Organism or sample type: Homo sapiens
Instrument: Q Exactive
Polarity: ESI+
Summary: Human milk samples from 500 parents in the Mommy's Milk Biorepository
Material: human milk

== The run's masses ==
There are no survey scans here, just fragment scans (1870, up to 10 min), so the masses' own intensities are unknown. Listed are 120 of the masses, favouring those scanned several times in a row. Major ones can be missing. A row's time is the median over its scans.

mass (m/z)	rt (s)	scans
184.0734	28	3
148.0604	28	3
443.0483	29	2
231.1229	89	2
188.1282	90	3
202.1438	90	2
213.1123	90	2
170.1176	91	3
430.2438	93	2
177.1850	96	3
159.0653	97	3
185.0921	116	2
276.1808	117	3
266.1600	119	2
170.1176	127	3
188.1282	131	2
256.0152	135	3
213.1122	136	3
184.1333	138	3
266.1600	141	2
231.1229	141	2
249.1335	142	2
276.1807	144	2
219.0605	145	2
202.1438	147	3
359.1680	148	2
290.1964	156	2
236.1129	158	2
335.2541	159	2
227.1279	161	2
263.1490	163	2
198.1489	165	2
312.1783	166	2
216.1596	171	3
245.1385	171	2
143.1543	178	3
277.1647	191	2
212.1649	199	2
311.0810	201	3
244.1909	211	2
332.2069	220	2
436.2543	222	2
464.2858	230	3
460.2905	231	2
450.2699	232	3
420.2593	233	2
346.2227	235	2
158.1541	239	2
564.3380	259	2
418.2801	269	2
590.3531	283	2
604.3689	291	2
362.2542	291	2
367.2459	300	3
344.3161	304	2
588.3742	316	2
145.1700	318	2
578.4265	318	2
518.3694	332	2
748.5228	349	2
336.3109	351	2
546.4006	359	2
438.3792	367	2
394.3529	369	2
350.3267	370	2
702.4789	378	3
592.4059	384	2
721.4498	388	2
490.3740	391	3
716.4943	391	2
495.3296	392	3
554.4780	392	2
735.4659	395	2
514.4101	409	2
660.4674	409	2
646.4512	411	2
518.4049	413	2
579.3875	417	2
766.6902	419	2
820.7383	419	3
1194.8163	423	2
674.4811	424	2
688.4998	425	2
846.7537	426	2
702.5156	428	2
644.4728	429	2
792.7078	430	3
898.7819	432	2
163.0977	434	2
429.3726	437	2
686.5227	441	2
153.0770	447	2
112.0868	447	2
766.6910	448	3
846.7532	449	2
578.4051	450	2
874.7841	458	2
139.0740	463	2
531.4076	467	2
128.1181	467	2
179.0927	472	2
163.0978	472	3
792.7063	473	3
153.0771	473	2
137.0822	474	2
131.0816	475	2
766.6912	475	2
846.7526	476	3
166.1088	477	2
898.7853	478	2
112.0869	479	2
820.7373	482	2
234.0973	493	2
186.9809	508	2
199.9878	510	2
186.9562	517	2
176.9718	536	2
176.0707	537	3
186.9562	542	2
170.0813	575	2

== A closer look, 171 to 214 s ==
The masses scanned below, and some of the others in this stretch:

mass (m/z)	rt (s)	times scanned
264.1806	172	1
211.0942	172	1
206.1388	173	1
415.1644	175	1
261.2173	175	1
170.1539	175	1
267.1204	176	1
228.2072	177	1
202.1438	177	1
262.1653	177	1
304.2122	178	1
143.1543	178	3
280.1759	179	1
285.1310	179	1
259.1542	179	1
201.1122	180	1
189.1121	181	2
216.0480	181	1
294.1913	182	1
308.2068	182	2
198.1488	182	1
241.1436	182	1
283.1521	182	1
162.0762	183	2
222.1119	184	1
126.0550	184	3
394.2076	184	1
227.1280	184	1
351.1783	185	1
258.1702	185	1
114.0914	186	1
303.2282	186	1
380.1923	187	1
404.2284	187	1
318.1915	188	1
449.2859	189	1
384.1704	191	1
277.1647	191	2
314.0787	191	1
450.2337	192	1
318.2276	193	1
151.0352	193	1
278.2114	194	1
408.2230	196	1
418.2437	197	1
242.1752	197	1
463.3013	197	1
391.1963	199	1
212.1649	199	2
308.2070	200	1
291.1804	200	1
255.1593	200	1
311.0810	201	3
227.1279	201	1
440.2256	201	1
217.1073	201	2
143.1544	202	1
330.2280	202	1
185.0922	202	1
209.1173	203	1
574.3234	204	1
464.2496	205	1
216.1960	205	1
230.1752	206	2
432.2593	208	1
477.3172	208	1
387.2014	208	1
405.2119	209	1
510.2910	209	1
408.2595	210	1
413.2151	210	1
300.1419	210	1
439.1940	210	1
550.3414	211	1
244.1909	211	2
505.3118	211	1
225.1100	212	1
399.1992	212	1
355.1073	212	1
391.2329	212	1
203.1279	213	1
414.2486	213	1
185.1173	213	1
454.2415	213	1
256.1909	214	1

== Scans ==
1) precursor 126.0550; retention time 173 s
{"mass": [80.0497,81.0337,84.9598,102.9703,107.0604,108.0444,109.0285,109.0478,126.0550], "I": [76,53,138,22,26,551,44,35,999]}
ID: Ion C6H8NO2+, likely [M+H]+ of C6H7NO2; structure open. Estimated probability 0.96. Likely class: Phenols.
Candidates for C6H7NO2 [M+H]+, with the chance of each:
- 4-aminobenzene-1,3-diol, Nc1ccc(O)cc1O (11%)
- 4-Aminocatechol, Nc1ccc(O)c(O)c1 (11%)
- 3-aminobenzene-1,2-diol, Nc1cccc(O)c1O (7%)
- 2-aminobenzene-1,3-diol, Nc1c(O)cccc1O (5%)
- aminohydroquinone, Nc1cc(O)ccc1O (4%)
- something else (62%)
Peak assignments:
- 80.0497: C5H6N+
- 81.0337: C5H5O+
- 108.0444: C6H6NO+
- 109.0285: C6H5O2+
- 126.0550: C6H8NO2+ precursor

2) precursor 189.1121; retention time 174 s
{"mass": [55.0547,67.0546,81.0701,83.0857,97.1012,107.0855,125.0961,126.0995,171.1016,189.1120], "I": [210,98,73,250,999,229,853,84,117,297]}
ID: Neutral formula C9H16O4 ([M+H]+); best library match Azelaic acid, SMILES O=C(O)CCCCCCCC(=O)O. Lipid shorthand: FA 9:1;O2. (Fatty Acyls).
Peak assignments:
- 55.0547: C4H7+
- 67.0546: C5H7+
- 81.0701: C6H9+
- 83.0857: C6H11+
- 97.1012: C7H13+
- 107.0855: C8H11+
- 125.0961: C8H13O+
- 171.1016: C9H15O3+
- 189.1120: C9H17O4+ precursor

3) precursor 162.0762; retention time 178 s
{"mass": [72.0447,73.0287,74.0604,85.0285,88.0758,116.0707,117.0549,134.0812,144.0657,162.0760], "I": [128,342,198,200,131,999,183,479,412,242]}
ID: The ion is C6H12NO4+. Estimated probability 1.00.
Peak assignments:
- 72.0447: C3H6NO+
- 73.0287: C3H5O2+
- 74.0604: C3H8NO+
- 85.0285: C4H5O2+
- 88.0758: C4H10NO+
- 116.0707: C5H10NO2+
- 117.0549: C5H9O3+
- 134.0812: C5H12NO3+
- 144.0657: C6H10NO3+
- 162.0760: C6H12NO4+ precursor

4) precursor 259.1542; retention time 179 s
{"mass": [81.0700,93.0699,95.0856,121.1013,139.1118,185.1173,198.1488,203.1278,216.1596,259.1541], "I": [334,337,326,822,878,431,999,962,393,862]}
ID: The ion is C13H23O5+. Estimated probability 0.99.
Peak assignments:
- 81.0700: C6H9+
- 93.0699: C7H9+
- 95.0856: C7H11+
- 121.1013: C9H13+
- 139.1118: C9H15O+
- 185.1173: C10H17O3+
- 203.1278: C10H19O4+
- 259.1541: C13H23O5+ precursor

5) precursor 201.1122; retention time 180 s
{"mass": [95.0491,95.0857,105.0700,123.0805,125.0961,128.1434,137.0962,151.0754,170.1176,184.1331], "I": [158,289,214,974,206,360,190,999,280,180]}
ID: Ion C10H17O4+, likely [M+H]+ of C10H16O4; structure open. Estimated probability 0.90.
Peak assignments:
- 95.0491: C6H7O+
- 95.0857: C7H11+
- 105.0700: C8H9+
- 123.0805: C8H11O+
- 125.0961: C8H13O+
- 137.0962: C9H13O+
- 151.0754: C9H11O2+

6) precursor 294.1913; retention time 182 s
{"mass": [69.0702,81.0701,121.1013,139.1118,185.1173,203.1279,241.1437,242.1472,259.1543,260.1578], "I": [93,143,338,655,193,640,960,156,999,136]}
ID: Likely the lipid MG 10:1;O2 (C13H24O6, [M+NH4]+). Estimated probability 0.77.
Peak assignments:
- 69.0702: C5H9+
- 81.0701: C6H9+
- 121.1013: C9H13+
- 139.1118: C9H15O+
- 185.1173: C10H17O3+
- 203.1279: C10H19O4+
- 241.1437: C13H21O4+
- 259.1543: C13H23O5+

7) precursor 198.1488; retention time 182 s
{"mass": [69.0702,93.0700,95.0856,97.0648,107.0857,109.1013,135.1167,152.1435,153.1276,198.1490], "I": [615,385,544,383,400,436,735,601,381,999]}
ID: Ion formula probably C11H20NO2+. Estimated probability 0.81.
Peak assignments:
- 69.0702: C5H9+
- 93.0700: C7H9+
- 95.0856: C7H11+
- 97.0648: C6H9O+
- 107.0857: C8H11+
- 109.1013: C8H13+
- 135.1167: C10H15+
- 152.1435: C10H18N+
- 153.1276: C10H17O+
- 198.1490: C11H20NO2+ precursor

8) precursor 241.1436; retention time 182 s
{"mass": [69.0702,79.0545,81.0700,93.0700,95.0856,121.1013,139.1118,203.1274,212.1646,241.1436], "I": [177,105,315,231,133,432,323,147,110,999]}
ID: Appears at about the same time as scan 6, and together they fit one molecule, C13H24O6, as [M+NH4]+ there and [M+H-2H2O]+ here. So this ion is probably C13H21O4+.
Peak assignments:
- 69.0702: C5H9+
- 79.0545: C6H7+
- 81.0700: C6H9+
- 93.0700: C7H9+
- 95.0856: C7H11+
- 121.1013: C9H13+
- 139.1118: C9H15O+
- 203.1274: C10H19O4+
- 241.1436: C13H21O4+ precursor

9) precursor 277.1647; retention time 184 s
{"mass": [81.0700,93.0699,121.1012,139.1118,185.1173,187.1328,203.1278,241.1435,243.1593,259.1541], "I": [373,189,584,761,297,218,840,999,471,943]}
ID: Likely the lipid MG 10:1;O2 (C13H24O6, [M+H]+). Estimated probability 0.75.
Peak assignments:
- 81.0700: C6H9+
- 93.0699: C7H9+
- 121.1012: C9H13+
- 139.1118: C9H15O+
- 185.1173: C10H17O3+
- 187.1328: C10H19O3+
- 203.1278: C10H19O4+
- 241.1435: C13H21O4+
- 259.1541: C13H23O5+

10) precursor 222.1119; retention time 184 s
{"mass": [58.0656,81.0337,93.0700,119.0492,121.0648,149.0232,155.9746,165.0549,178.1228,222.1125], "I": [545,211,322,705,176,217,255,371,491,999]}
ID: The ion is C12H16NO3+. Estimated probability 0.99.
Peak assignments:
- 58.0656: C3H8N+
- 81.0337: C5H5O+
- 93.0700: C7H9+
- 119.0492: C8H7O+
- 121.0648: C8H9O+
- 149.0232: C8H5O3+
- 165.0549: C9H9O3+
- 178.1228: C11H16NO+
- 222.1125: C12H16NO3+ precursor

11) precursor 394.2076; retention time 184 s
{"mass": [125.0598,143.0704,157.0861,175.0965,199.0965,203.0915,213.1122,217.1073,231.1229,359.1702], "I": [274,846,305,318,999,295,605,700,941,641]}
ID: Ion formula probably C17H32NO9+. This spectrum alone may not be enough to confirm it. Estimated probability 0.70.
Peak assignments:
- 125.0598: C7H9O2+
- 143.0704: C7H11O3+
- 157.0861: C8H13O3+
- 175.0965: C8H15O4+
- 199.0965: C10H15O4+
- 203.0915: C9H15O5+
- 213.1122: C11H17O4+
- 217.1073: C10H17O5+
- 231.1229: C11H19O5+
- 359.1702: C17H27O8+

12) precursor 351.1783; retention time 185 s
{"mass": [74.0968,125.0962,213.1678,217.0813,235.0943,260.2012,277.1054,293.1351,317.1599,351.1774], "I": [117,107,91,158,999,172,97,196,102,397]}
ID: Small ions: 125.0962 C8H13O+, 74.0968 C4H12N+. Formula: undetermined. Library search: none.

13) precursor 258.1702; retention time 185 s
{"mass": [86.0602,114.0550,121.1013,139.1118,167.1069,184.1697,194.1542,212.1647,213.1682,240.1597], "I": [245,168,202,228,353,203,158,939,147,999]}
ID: The ion is C13H24NO4+. Estimated probability 0.99.
Peak assignments:
- 86.0602: C4H8NO+
- 114.0550: C5H8NO2+
- 121.1013: C9H13+
- 139.1118: C9H15O+
- 167.1069: C10H15O2+
- 184.1697: C11H22NO+
- 194.1542: C12H20NO+
- 212.1647: C12H22NO2+
- 240.1597: C13H22NO3+

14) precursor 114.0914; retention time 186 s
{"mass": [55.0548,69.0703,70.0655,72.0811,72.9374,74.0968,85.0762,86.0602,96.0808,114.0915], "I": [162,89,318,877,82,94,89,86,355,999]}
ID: The ion is C6H12NO+. Estimated probability 1.00.
Peak assignments:
- 55.0548: C4H7+
- 69.0703: C5H9+
- 70.0655: C4H8N+
- 72.0811: C4H10N+
- 86.0602: C4H8NO+
- 96.0808: C6H10N+
- 114.0915: C6H12NO+ precursor

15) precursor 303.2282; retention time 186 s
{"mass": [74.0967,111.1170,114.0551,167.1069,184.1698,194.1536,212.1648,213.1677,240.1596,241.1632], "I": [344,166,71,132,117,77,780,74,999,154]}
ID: Ion formula probably C15H31N2O4+. Another ion of the same compound would help confirm this. Estimated probability 0.80.
Peak assignments:
- 74.0967: C4H12N+
- 111.1170: C8H15+
- 114.0551: C5H8NO2+
- 184.1698: C11H22NO+
- 194.1536: C12H20NO+
- 212.1648: C12H22NO2+
- 240.1596: C13H22NO3+

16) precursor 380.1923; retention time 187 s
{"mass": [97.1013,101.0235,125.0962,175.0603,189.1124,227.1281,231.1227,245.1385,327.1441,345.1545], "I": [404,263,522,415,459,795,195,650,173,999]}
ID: Ion formula probably C16H30NO9+.
Peak assignments:
- 97.1013: C7H13+
- 101.0235: C4H5O3+
- 125.0962: C8H13O+
- 175.0603: C7H11O5+
- 189.1124: C9H17O4+
- 227.1281: C12H19O4+
- 231.1227: C11H19O5+
- 245.1385: C12H21O5+
- 327.1441: C16H23O7+
- 345.1545: C16H25O8+

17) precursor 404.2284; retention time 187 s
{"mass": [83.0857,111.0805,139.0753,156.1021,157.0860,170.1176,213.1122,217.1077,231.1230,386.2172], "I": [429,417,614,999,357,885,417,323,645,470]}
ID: The ion is C19H34NO8+. Estimated probability 0.97.
Peak assignments:
- 83.0857: C6H11+
- 111.0805: C7H11O+
- 139.0753: C8H11O2+
- 156.1021: C8H14NO2+
- 157.0860: C8H13O3+
- 170.1176: C9H16NO2+
- 213.1122: C11H17O4+
- 217.1077: C10H17O5+
- 231.1230: C11H19O5+
- 386.2172: C19H32NO7+

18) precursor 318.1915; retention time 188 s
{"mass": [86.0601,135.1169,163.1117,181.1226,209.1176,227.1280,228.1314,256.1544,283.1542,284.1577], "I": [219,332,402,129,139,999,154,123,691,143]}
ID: The ion is C15H28NO6+. Estimated probability 0.98.
Peak assignments:
- 135.1169: C10H15+
- 163.1117: C11H15O+
- 181.1226: C11H17O2+
- 209.1176: C12H17O3+
- 227.1280: C12H19O4+
- 256.1544: C13H22NO4+
- 283.1542: C15H23O5+

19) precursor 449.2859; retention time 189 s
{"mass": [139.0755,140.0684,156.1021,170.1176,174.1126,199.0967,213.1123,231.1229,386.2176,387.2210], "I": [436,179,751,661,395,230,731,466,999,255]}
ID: Candidate ion formulas, none certain: C21H41N2O8+, score 0.59. Under C21H41N2O8+: fragment formulas: 386.2176 C19H32NO7+, 231.1229 C11H19O5+, 213.1123 C11H17O4+, 199.0967 C10H15O4+, 174.1126 C8H16NO3+, 170.1176 C9H16NO2+, 156.1021 C8H14NO2+, 139.0755 C8H11O2+. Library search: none.

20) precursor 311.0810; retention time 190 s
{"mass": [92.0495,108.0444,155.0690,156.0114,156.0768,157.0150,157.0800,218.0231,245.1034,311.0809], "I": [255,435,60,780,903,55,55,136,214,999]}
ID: C12H14N4O4S, seen as [M+H]+. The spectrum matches Sulfadimethoxine, COc1cc(NS(=O)(=O)c2ccc(N)cc2)nc(OC)n1 (MSI level 2). The isomer Sulfadoxine (COc1ncnc(NS(=O)(=O)c2ccc(N)cc2)c1OC) fits about as well.
Peak assignments:
- 92.0495: C6H6N+
- 108.0444: C6H6NO+
- 156.0114: C6H6NO2S+
- 156.0768: C6H10N3O2+
- 218.0231: C6H8N3O4S+
- 245.1034: C12H13N4O2+
- 311.0809: C12H15N4O4S+ precursor

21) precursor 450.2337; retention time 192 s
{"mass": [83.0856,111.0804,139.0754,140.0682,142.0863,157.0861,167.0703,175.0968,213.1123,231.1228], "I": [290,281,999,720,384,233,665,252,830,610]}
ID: Small ions: 157.0861 C8H13O3+, 142.0863 C7H12NO2+, 111.0804 C7H11O+, 83.0856 C6H11+. Formula: undetermined. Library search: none.

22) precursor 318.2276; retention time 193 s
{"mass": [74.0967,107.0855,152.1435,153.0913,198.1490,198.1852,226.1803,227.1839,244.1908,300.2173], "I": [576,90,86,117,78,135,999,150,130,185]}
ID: Ion C16H32NO5+, likely [M+H]+ of C16H31NO5; structure open. Estimated probability 0.98.
Candidates for C16H31NO5 [M+H]+, with the chance of each:
- CCN(CC)C(=O)CCCCCCCC(=O)OCC(O)CO (in silico) (11%)
- something else (89%)
Peak assignments:
- 74.0967: C4H12N+
- 107.0855: C8H11+
- 152.1435: C10H18N+
- 153.0913: C9H13O2+
- 198.1490: C11H20NO2+
- 198.1852: C12H24NO+
- 226.1803: C13H24NO2+
- 244.1908: C13H26NO3+
- 300.2173: C16H30NO4+

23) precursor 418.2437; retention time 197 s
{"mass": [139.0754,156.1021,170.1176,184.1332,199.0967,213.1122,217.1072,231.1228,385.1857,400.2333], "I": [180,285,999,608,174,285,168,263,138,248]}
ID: Ion formula probably C20H36NO8+. Estimated probability 0.82.
Peak assignments:
- 139.0754: C8H11O2+
- 156.1021: C8H14NO2+
- 170.1176: C9H16NO2+
- 184.1332: C10H18NO2+
- 199.0967: C10H15O4+
- 213.1122: C11H17O4+
- 217.1072: C10H17O5+
- 231.1228: C11H19O5+
- 400.2333: C20H34NO7+

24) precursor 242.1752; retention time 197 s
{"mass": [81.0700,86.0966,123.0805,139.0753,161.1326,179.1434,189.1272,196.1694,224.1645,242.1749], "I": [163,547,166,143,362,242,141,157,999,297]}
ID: The ion is C13H24NO3+. Estimated probability 0.98.
Peak assignments:
- 81.0700: C6H9+
- 86.0966: C5H12N+
- 123.0805: C8H11O+
- 139.0753: C8H11O2+
- 161.1326: C12H17+
- 179.1434: C12H19O+
- 189.1272: C13H17O+
- 196.1694: C12H22NO+
- 224.1645: C13H22NO2+
- 242.1749: C13H24NO3+ precursor

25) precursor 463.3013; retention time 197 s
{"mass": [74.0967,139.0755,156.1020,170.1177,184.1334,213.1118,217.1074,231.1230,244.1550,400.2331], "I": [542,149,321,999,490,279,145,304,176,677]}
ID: Ion formula probably C22H43N2O8+. Estimated probability 0.74.
Peak assignments:
- 74.0967: C4H12N+
- 139.0755: C8H11O2+
- 156.1020: C8H14NO2+
- 170.1177: C9H16NO2+
- 184.1334: C10H18NO2+
- 213.1118: C11H17O4+
- 217.1074: C10H17O5+
- 231.1230: C11H19O5+
- 244.1550: C12H22NO4+
- 400.2331: C20H34NO7+

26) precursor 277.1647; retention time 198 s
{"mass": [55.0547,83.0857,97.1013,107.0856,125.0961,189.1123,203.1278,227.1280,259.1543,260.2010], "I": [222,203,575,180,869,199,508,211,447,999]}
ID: Ion C13H25O6+, likely [M+H]+ of C13H24O6; structure open. Estimated probability 0.95.
Candidates for C13H24O6 [M+H]+, with the chance of each:
- 9-O-(2,3-dihydroxypropyl) 1-O-methyl nonanedioate, COC(=O)CCCCCCCC(=O)OCC(O)CO (in silico) (14%)
- something else (86%)
Peak assignments:
- 55.0547: C4H7+
- 83.0857: C6H11+
- 97.1013: C7H13+
- 107.0856: C8H11+
- 125.0961: C8H13O+
- 189.1123: C9H17O4+
- 203.1278: C10H19O4+
- 227.1280: C12H19O4+
- 259.1543: C13H23O5+

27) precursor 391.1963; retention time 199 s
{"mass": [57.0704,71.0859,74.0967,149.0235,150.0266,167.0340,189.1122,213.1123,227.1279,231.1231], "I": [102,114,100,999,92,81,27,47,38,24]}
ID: Ion formula probably C18H31O9+. Another ion of the same compound would help confirm this. Estimated probability 0.58.
Peak assignments:
- 57.0704: C4H9+
- 71.0859: C5H11+
- 149.0235: C8H5O3+
- 167.0340: C8H7O4+
- 213.1123: C11H17O4+

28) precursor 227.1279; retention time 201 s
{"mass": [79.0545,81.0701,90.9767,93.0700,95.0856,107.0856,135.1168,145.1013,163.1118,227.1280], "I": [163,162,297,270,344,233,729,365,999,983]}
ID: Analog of Dodecanedioic acid (O=C(O)CCCCCCCCCCC(=O)O); mass difference -4.0313, -H4. Formula C12H18O4, [M+H]+. The formula is firmer than the structure.
Peak assignments:
- 79.0545: C6H7+
- 81.0701: C6H9+
- 93.0700: C7H9+
- 95.0856: C7H11+
- 107.0856: C8H11+
- 135.1168: C10H15+
- 145.1013: C11H13+
- 163.1118: C11H15O+
- 227.1280: C12H19O4+ precursor

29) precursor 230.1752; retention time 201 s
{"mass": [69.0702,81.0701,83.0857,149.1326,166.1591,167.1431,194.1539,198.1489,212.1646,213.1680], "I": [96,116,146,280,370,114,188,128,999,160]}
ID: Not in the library, but it fragments like Dodecanedioic acid (O=C(O)CCCCCCCCCCC(=O)O) offset by -0.9840 = +HN -O. So [M+H]+ of C12H23NO3. The formula is firmer than the structure.
Peak assignments:
- 69.0702: C5H9+
- 81.0701: C6H9+
- 83.0857: C6H11+
- 149.1326: C11H17+
- 166.1591: C11H20N+
- 167.1431: C11H19O+
- 194.1539: C12H20NO+
- 212.1646: C12H22NO2+

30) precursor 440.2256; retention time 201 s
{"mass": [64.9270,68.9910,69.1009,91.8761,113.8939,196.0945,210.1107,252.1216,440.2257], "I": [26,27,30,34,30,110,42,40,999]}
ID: Ion C20H35NNaO8+, likely [M+Na]+ of C20H35NO8; structure open. Another ion of the same compound would help confirm this. Estimated probability 0.91.
Peak assignments:
- 196.0945: C8H15NNaO3+
- 210.1107: C9H17NNaO3+
- 252.1216: C11H19NNaO4+
- 440.2257: C20H35NNaO8+ precursor

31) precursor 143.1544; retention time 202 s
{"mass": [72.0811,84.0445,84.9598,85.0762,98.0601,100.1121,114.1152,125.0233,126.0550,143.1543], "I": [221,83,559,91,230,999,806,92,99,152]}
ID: Ion C8H19N2+, likely [M+H]+ of C8H18N2; structure open. Estimated probability 0.81.
Peak assignments:
- 72.0811: C4H10N+
- 85.0762: C4H9N2+
- 100.1121: C6H14N+
- 143.1543: C8H19N2+ precursor

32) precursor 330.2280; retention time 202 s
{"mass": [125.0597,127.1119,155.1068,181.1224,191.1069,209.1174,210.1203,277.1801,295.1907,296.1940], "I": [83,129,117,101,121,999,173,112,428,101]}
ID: Ion C17H32NO5+, likely [M+NH4]+ of C17H28O5; structure open. Some main peaks are unassigned, so the spectrum may be mixed.

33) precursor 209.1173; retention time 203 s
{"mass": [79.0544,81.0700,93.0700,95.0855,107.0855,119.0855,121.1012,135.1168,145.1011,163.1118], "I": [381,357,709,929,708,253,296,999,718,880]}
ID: Appears at about the same time as scan 28, and together they fit one molecule, C12H18O4, as [M+H]+ there and [M+H-H2O]+ here. So this ion is probably C12H17O3+.
Peak assignments:
- 79.0544: C6H7+
- 81.0700: C6H9+
- 93.0700: C7H9+
- 95.0855: C7H11+
- 107.0855: C8H11+
- 119.0855: C9H11+
- 121.1012: C9H13+
- 135.1168: C10H15+
- 145.1011: C11H13+
- 163.1118: C11H15O+

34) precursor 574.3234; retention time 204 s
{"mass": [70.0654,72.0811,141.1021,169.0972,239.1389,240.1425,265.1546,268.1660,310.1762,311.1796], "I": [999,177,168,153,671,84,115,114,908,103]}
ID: Ion formula probably C29H44N5O7+. Estimated probability 0.78.
Peak assignments:
- 70.0654: C4H8N+
- 72.0811: C4H10N+
- 141.1021: C7H13N2O+
- 169.0972: C8H13N2O2+
- 239.1389: C12H19N2O3+
- 265.1546: C14H21N2O3+
- 268.1660: C13H22N3O3+
- 310.1762: C15H24N3O4+

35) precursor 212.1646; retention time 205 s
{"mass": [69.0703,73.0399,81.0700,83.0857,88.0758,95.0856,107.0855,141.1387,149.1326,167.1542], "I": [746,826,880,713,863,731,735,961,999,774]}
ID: The ion is C12H22NO2+. Estimated probability 1.00.
Peak assignments:
- 69.0703: C5H9+
- 81.0700: C6H9+
- 83.0857: C6H11+
- 88.0758: C4H10NO+
- 95.0856: C7H11+
- 107.0855: C8H11+
- 149.1326: C11H17+

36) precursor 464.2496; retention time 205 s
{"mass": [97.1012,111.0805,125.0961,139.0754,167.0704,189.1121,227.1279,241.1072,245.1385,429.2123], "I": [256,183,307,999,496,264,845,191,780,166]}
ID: Ion formula probably C21H38NO10+.
Peak assignments:
- 97.1012: C7H13+
- 111.0805: C7H11O+
- 125.0961: C8H13O+
- 139.0754: C8H11O2+
- 167.0704: C9H11O3+
- 189.1121: C9H17O4+
- 227.1279: C12H19O4+
- 241.1072: C12H17O5+
- 245.1385: C12H21O5+
- 429.2123: C21H33O9+

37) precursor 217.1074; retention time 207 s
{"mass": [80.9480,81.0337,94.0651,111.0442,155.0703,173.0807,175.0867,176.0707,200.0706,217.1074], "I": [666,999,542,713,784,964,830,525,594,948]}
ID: Ion formula probably C10H17O5+. A better scan would help confirm this. Estimated probability 0.75.
Candidates for C10H16O5 [M+H]+, with the chance of each:
- Lactone G (AA-DEG), O=C1CCCCC(=O)OCCOCCO1 (13%)
- something else (87%)
Peak assignments:
- 81.0337: C5H5O+
- 111.0442: C6H7O2+
- 155.0703: C8H11O3+
- 173.0807: C8H13O4+
- 217.1074: C10H17O5+ precursor

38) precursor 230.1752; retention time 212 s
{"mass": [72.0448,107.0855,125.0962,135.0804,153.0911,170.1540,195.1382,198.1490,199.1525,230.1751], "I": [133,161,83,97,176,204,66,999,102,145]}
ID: Ion C12H24NO3+, likely [M+H]+ of C12H23NO3; structure open. Estimated probability 0.91.
Peak assignments:
- 72.0448: C3H6NO+
- 107.0855: C8H11+
- 125.0962: C8H13O+
- 135.0804: C9H11O+
- 153.0911: C9H13O2+
- 170.1540: C10H20NO+
- 195.1382: C12H19O2+
- 198.1490: C11H20NO2+
- 230.1751: C12H24NO3+ precursor

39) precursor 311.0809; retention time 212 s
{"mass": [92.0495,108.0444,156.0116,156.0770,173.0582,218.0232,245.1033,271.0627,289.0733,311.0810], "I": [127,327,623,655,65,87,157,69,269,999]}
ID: Formula C12H14N4O4S, ion [M+H]+. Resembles Sulfadimethoxine (c1(NS(=O)(=O)c2ccc(N)cc2)cc(OC)nc(OC)n1) but not peak for peak; possibly an isomer. Alternative with the same formula: Sulfadoxine (COc1ncnc(NS(=O)(=O)c2ccc(N)cc2)c1OC).
Peak assignments:
- 92.0495: C6H6N+
- 108.0444: C6H6NO+
- 156.0116: C6H6NO2S+
- 156.0770: C6H10N3O2+
- 218.0232: C6H8N3O4S+
- 245.1033: C12H13N4O2+
- 311.0810: C12H15N4O4S+ precursor

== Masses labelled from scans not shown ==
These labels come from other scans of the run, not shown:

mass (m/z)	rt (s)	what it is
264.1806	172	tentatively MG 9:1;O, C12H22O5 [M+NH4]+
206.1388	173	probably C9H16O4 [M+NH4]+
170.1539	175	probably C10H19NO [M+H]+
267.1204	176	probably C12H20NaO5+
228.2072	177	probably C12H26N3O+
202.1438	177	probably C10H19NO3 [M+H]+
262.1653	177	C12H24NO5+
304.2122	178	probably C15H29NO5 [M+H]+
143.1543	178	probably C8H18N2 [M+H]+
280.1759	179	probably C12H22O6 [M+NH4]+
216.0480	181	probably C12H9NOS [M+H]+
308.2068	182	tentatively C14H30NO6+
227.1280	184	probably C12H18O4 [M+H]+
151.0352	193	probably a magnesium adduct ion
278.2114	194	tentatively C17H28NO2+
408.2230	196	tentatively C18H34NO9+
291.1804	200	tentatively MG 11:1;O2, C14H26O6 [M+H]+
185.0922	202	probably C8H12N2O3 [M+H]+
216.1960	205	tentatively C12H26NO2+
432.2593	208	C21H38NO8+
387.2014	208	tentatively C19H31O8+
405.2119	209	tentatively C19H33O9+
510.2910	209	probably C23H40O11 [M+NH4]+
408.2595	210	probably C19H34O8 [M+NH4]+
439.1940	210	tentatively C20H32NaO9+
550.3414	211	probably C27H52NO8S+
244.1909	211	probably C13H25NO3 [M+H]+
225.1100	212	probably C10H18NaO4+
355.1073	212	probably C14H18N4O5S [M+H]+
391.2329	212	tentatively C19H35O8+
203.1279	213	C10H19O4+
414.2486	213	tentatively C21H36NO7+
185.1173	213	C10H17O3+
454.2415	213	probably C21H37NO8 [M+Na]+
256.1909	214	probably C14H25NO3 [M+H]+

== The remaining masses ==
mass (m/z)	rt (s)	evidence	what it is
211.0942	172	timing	probably [M+Na]+ of the molecule that gives 206.1388 (C9H16O4)
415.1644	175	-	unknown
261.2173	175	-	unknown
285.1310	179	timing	probably [M+Na]+ of the molecule that gives 280.1759 (C12H22O6)
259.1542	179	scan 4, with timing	probably [M+H-H2O]+ of the molecule that gives 294.1913 (likely MG 10:1;O2)
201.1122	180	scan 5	probably C10H16O4 [M+H]+
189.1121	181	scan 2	putatively Azelaic acid, C9H16O4 [M+H]+
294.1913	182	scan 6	likely MG 10:1;O2, C13H24O6 [M+NH4]+
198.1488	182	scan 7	tentatively C11H20NO2+
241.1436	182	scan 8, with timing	probably [M+H-2H2O]+ of the molecule that gives 294.1913 (likely MG 10:1;O2)
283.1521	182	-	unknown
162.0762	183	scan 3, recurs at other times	C6H12NO4+ (perhaps background, or a peak's tail)
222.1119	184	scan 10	C12H16NO3+
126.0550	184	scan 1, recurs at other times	probably C6H7NO2 [M+H]+ (perhaps background, or a peak's tail)
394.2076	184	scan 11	tentatively C17H32NO9+
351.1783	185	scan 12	unknown
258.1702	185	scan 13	C13H24NO4+
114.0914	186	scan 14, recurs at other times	C6H12NO+ (perhaps background, or a peak's tail)
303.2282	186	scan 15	tentatively C15H31N2O4+
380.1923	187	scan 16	tentatively C16H30NO9+
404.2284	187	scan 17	C19H34NO8+
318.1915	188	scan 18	C15H28NO6+
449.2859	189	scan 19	unknown
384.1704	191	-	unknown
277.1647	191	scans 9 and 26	likely MG 10:1;O2, C13H24O6 [M+H]+
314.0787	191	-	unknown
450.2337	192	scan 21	unknown
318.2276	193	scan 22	probably C16H31NO5 [M+H]+
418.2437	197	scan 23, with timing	probably [M+H]+ of the molecule that gives 440.2256 (C20H35NO8)
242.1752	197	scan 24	C13H24NO3+
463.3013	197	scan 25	tentatively C22H43N2O8+
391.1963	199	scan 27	tentatively C18H31O9+
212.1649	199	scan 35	C12H22NO2+
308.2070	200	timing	probably [M+NH4]+ of the molecule that gives 291.1804 (tentatively MG 11:1;O2)
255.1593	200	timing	probably [M+H-2H2O]+ of the molecule that gives 291.1804 (tentatively MG 11:1;O2)
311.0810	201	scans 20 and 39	putatively Sulfadimethoxine or an isomer, C12H14N4O4S [M+H]+, often an added standard
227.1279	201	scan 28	probably C12H18O4 [M+H]+
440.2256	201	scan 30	probably C20H35NO8 [M+Na]+
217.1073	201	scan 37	tentatively C10H17O5+
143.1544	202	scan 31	probably C8H18N2 [M+H]+
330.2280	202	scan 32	probably C17H28O5 [M+NH4]+ (the spectrum may be mixed)
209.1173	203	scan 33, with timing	probably [M+H-H2O]+ of the molecule that gives 227.1279 (C12H18O4)
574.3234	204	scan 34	tentatively C29H44N5O7+
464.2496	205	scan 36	tentatively C21H38NO10+
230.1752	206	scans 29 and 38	probably C12H23NO3 [M+H]+
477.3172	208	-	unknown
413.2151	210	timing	probably [M+Na]+ of the molecule that gives 408.2595 (C19H34O8)
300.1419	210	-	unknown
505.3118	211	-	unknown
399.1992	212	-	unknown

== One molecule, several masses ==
- At 173 s, 2 masses probably come from one molecule, C9H16O4: 206.1388 [M+NH4]+ and 211.0942 [M+Na]+.
- At 179 s, 2 masses probably come from one molecule, C12H22O6: 280.1759 [M+NH4]+ and 285.1310 [M+Na]+.
- At 182 s, 3 masses probably come from one molecule, likely MG 10:1;O2 (C13H24O6): 294.1913 [M+NH4]+, 259.1542 [M+H-H2O]+ and 241.1436 [M+H-2H2O]+.
- At 200 s, 3 masses probably come from one molecule, tentatively MG 11:1;O2 (C14H26O6): 291.1804 [M+H]+, 308.2070 [M+NH4]+ and 255.1593 [M+H-2H2O]+.
- At 201 s, 2 masses probably come from one molecule, C12H18O4: 227.1279 [M+H]+ and 209.1173 [M+H-H2O]+.
- At 201 s, 2 masses probably come from one molecule, C20H35NO8: 440.2256 [M+Na]+ and 418.2437 [M+H]+.
- At 210 s, 2 masses probably come from one molecule, C19H34O8: 408.2595 [M+NH4]+ and 413.2151 [M+Na]+.